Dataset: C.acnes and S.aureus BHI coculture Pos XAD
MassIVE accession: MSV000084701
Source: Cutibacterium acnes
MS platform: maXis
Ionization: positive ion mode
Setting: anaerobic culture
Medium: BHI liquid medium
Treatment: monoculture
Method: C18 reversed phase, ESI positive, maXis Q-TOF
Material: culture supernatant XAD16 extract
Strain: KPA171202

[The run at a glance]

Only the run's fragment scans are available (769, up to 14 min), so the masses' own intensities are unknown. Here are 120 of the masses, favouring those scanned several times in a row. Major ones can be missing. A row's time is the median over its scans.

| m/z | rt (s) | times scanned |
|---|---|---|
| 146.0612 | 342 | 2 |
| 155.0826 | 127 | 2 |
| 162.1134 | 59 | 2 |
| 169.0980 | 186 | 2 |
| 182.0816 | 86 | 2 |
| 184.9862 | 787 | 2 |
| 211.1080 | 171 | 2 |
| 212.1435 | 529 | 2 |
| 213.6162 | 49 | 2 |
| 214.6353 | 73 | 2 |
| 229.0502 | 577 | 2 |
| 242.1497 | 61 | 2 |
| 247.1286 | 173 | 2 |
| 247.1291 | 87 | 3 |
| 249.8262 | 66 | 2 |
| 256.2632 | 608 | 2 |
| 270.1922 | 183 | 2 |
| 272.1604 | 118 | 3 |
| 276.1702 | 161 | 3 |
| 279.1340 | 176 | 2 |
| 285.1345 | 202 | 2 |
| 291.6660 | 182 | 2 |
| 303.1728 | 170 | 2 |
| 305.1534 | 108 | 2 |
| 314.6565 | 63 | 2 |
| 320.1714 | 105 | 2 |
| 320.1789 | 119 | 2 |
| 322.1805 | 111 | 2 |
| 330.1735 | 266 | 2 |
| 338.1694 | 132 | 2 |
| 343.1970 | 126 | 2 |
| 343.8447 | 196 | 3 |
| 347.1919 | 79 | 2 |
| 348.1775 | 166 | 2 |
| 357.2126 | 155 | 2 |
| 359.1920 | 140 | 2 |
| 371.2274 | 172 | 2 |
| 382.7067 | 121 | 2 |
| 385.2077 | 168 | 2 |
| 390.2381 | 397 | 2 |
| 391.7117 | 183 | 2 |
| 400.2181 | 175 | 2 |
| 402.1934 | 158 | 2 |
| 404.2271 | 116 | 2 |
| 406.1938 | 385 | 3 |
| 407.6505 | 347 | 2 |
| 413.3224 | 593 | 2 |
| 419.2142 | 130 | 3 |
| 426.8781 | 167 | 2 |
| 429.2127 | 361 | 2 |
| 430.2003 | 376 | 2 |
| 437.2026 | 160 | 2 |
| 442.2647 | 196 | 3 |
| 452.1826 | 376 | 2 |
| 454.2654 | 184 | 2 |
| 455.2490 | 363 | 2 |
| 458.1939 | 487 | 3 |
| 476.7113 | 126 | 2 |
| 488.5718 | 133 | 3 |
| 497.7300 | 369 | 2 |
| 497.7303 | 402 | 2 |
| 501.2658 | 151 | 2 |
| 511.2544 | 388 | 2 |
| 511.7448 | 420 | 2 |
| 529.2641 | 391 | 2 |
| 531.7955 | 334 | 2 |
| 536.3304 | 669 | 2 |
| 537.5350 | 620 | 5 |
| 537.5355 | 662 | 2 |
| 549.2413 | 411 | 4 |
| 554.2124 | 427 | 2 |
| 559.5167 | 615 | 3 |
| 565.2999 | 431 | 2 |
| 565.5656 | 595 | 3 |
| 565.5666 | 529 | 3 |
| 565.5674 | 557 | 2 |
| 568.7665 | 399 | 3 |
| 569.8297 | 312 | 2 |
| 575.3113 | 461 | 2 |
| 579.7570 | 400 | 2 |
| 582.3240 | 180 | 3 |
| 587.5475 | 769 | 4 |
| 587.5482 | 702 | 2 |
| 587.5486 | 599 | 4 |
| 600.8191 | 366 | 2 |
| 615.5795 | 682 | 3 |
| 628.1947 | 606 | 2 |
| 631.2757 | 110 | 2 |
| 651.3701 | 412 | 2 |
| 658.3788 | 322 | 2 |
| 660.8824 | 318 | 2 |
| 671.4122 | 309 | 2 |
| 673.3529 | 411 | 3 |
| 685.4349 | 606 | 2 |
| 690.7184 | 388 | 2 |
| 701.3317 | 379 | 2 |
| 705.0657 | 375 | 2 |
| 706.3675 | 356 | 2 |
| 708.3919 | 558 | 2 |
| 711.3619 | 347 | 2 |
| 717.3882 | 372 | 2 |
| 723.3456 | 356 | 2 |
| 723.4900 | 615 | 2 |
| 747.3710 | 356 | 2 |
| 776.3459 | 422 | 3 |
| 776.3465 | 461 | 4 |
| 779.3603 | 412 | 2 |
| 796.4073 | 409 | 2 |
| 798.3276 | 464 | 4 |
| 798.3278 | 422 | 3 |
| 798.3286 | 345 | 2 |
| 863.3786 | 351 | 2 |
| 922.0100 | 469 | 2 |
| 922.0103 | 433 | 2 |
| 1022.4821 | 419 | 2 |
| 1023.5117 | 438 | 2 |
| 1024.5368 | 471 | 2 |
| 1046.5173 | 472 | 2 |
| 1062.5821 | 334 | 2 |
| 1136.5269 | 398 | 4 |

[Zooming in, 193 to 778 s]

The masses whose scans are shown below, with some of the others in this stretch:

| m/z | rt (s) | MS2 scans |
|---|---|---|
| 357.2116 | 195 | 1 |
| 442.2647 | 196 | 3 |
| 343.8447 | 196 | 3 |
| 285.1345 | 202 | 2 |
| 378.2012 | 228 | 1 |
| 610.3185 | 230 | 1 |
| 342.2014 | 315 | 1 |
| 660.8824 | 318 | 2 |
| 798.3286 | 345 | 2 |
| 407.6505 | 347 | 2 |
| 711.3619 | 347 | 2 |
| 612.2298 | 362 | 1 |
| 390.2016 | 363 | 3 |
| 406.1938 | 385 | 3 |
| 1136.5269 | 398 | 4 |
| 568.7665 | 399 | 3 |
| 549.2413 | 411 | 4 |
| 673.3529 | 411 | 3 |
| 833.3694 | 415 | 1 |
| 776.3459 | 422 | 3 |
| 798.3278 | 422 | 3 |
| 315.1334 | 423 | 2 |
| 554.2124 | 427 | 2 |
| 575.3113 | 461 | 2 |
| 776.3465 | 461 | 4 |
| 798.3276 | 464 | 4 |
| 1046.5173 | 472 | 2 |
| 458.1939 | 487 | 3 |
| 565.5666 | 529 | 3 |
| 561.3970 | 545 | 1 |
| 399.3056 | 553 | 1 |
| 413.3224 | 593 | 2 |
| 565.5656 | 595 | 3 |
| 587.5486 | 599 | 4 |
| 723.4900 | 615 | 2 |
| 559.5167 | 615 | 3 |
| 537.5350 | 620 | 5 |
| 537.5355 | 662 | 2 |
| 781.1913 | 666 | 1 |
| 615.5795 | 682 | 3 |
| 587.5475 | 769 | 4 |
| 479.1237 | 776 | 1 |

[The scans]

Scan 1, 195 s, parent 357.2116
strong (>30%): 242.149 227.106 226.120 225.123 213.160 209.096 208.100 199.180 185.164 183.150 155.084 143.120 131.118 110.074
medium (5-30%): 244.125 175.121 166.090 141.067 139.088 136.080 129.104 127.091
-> Tentative formulas, best first: C16H29N4O5+, score 0.11. Fragments with one fitting formula: 155.084 C12H11+, 131.118 C6H15N2O+.

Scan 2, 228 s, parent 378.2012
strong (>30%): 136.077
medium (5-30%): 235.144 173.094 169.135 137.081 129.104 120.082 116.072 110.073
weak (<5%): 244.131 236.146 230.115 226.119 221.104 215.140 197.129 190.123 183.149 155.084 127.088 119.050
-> Ion formula C19H28N3O5+; adduct and structure open. A better scan would help confirm this.

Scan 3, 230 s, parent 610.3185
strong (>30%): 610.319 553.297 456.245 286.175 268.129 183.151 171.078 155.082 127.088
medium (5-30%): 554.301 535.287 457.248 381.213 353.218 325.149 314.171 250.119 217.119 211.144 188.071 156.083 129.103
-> Ion C27H44N7O9+, likely [M+H]+ of C27H43N7O9; structure open. (p = 0.77).
Peak formulas, by exact mass:
610.319 C27H44N7O9+ precursor
553.297 C25H41N6O8+ loss of C2H3NO
535.287 C25H39N6O7+ loss of C2H5NO2
211.144 C11H19N2O2+
188.071 C11H10NO2+
171.078 C10H9N3+•

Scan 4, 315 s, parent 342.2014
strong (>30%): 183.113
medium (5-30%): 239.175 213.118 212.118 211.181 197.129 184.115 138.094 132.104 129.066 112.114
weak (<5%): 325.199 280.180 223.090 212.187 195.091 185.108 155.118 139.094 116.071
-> Ion C16H28N3O5+, likely [M+H]+ of C16H27N3O5; structure open. (p = 0.81).
Peak formulas, by exact mass:
239.175 C13H23N2O2+
212.118 C13H14N3+
211.181 C12H23N2O+
183.113 C9H15N2O2+
129.066 C5H9N2O2+
116.071 C5H10NO2+

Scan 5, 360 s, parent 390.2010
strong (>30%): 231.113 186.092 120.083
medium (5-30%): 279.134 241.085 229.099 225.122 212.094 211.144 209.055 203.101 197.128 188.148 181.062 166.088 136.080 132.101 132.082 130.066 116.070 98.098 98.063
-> Tentative composition C20H28N3O5+. A better scan would help confirm this.

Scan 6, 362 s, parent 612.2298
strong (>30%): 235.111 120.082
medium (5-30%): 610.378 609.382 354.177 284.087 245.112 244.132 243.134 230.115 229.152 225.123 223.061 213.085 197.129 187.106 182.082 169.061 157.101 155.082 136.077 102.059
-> Fragments with one fitting formula: 157.101 C12H13+.

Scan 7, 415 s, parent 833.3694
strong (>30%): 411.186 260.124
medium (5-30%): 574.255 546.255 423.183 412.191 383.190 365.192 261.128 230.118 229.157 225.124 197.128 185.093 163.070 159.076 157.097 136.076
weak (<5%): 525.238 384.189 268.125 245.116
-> Fragments with one fitting formula: 159.076 C6H11N2O3+, 136.076 C8H10NO+. Often a marker: 136.076 (tyrosine immonium); isomers are possible.

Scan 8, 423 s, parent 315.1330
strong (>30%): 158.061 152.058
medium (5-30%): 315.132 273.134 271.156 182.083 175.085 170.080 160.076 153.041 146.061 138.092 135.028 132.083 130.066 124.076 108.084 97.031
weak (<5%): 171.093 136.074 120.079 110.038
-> Ion C17H19N2O4+, likely [M+H]+ of C17H18N2O4; structure open. A better scan would help confirm this. (p = 0.81).
Peak formulas, by exact mass:
315.132 C17H19N2O4+ precursor
175.085 C10H11N2O+
170.080 C8H12NO3+
153.041 C7H7NO3+•
152.058 C7H8N2O2+•
130.066 C9H8N+
124.076 C7H10NO+
120.079 C8H10N+

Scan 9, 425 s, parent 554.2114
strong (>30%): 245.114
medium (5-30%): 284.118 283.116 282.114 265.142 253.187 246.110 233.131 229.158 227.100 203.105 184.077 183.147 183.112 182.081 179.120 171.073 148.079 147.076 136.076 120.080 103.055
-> Tentative composition C28H32N3O9+. A better scan would help confirm this. (p = 0.73).
Peak formulas, by exact mass:
284.118 C19H14N3+
282.114 C20H14N2+•
265.142 C15H21O4+
246.110 C14H16NO3+
245.114 C10H17N2O5+
233.131 C18H17+
229.158 C16H21O+
227.100 C10H15N2O4+
203.105 C13H15O2+
183.112 C9H15N2O2+
182.081 C9H12NO3+
147.076 C5H11N2O3+
136.076 C8H10NO+
120.080 C8H10N+

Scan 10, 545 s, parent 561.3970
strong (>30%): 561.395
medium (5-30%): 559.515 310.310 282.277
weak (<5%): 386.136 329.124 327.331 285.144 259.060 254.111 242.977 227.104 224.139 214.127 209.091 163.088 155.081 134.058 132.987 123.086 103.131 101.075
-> Tentative composition C28H58NaO9+. This ion alone may not settle the call.

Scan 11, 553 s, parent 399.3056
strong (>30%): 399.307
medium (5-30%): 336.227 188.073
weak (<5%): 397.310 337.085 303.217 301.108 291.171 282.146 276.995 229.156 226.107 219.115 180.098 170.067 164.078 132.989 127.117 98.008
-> Tentative composition C21H44NaO5+. This ion alone may not settle the call.

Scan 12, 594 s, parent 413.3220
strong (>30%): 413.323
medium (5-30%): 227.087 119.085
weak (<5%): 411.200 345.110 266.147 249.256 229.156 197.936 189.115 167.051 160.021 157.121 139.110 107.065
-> Tentative composition C22H46NaO5+. This ion alone may not settle the call.

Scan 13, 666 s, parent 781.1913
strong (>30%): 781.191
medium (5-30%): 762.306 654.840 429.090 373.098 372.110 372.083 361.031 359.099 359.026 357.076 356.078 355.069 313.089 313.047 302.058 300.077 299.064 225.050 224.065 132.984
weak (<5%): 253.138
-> Likely siloxane background ion. A better scan would help confirm this. (p = 0.92)

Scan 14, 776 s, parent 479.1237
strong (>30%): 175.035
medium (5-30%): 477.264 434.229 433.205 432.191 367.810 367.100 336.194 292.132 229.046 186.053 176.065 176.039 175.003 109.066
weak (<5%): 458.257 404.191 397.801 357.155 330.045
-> Tentative formulas, best first: C23H22F3N2O4S+, score 0.53. The first would be C23H21F3N2O4S as [M+H]+. Under C23H22F3N2O4S+: peaks explained: 357.155 C21H20F3N2+, 186.053 C11H8NO2+, 109.066 C4H10FO2+.

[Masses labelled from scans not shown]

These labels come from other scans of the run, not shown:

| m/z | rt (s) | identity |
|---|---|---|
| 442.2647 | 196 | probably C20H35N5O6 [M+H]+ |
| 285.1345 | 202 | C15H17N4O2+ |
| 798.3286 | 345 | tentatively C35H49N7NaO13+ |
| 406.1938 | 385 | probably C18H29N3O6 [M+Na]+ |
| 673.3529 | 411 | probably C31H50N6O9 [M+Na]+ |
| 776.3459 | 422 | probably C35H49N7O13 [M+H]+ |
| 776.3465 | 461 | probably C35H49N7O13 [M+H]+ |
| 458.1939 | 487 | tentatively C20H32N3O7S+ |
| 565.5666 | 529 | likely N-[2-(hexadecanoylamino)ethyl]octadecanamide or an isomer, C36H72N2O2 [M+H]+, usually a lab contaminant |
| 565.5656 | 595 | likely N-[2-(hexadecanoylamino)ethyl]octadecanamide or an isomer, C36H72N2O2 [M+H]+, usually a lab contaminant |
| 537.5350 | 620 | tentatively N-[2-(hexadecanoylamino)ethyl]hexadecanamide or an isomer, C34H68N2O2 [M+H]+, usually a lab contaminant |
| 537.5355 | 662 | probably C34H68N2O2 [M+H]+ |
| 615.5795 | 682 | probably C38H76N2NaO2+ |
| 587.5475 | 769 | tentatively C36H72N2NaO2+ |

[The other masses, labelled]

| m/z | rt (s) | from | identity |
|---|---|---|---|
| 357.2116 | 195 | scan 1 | unknown |
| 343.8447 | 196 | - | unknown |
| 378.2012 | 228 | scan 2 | probably C19H28N3O5+ |
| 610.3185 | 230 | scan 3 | probably C27H43N7O9 [M+H]+ |
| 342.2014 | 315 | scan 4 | probably C16H27N3O5 [M+H]+ |
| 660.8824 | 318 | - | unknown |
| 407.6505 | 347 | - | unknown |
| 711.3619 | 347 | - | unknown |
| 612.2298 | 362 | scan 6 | unknown |
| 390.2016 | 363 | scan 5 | tentatively C20H28N3O5+ |
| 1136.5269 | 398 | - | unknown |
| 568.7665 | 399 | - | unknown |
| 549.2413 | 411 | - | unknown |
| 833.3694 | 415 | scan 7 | unknown |
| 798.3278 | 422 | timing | probably [M+Na]+ of the molecule that gives 776.3459 (C35H49N7O13) |
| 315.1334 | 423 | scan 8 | probably C17H18N2O4 [M+H]+ |
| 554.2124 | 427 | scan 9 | tentatively C28H32N3O9+ |
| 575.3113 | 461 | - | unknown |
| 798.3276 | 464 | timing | probably [M+Na]+ of the molecule that gives 776.3465 (C35H49N7O13) |
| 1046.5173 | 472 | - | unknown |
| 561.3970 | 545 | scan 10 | tentatively C28H58NaO9+ |
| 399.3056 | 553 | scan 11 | tentatively C21H44NaO5+ |
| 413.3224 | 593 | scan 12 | tentatively C22H46NaO5+ |
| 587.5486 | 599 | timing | probably [M+Na]+ of the molecule that gives 565.5656 (likely N-[2-(hexadecanoylamino)ethyl]octadecanamide or an isomer), usually a lab contaminant |
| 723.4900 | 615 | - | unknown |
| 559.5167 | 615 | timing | probably [M+Na]+ of the molecule that gives 537.5350 (tentatively N-[2-(hexadecanoylamino)ethyl]hexadecanamide or an isomer), usually a lab contaminant |
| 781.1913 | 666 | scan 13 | probably a siloxane background ion |
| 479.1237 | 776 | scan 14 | unknown |

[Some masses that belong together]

- At 422 s, 2 masses probably come from one molecule, C35H49N7O13: 776.3459 [M+H]+ and 798.3278 [M+Na]+.
- At 461 s, 2 masses probably come from one molecule, C35H49N7O13: 776.3465 [M+H]+ and 798.3276 [M+Na]+.
- At 595 s, 2 masses probably come from one molecule, likely N-[2-(hexadecanoylamino)ethyl]octadecanamide or an isomer (C36H72N2O2), usually a lab contaminant: 565.5656 [M+H]+ and 587.5486 [M+Na]+.
- At 620 s, 2 masses probably come from one molecule, tentatively N-[2-(hexadecanoylamino)ethyl]hexadecanamide or an isomer (C34H68N2O2), usually a lab contaminant: 537.5350 [M+H]+ and 559.5167 [M+Na]+.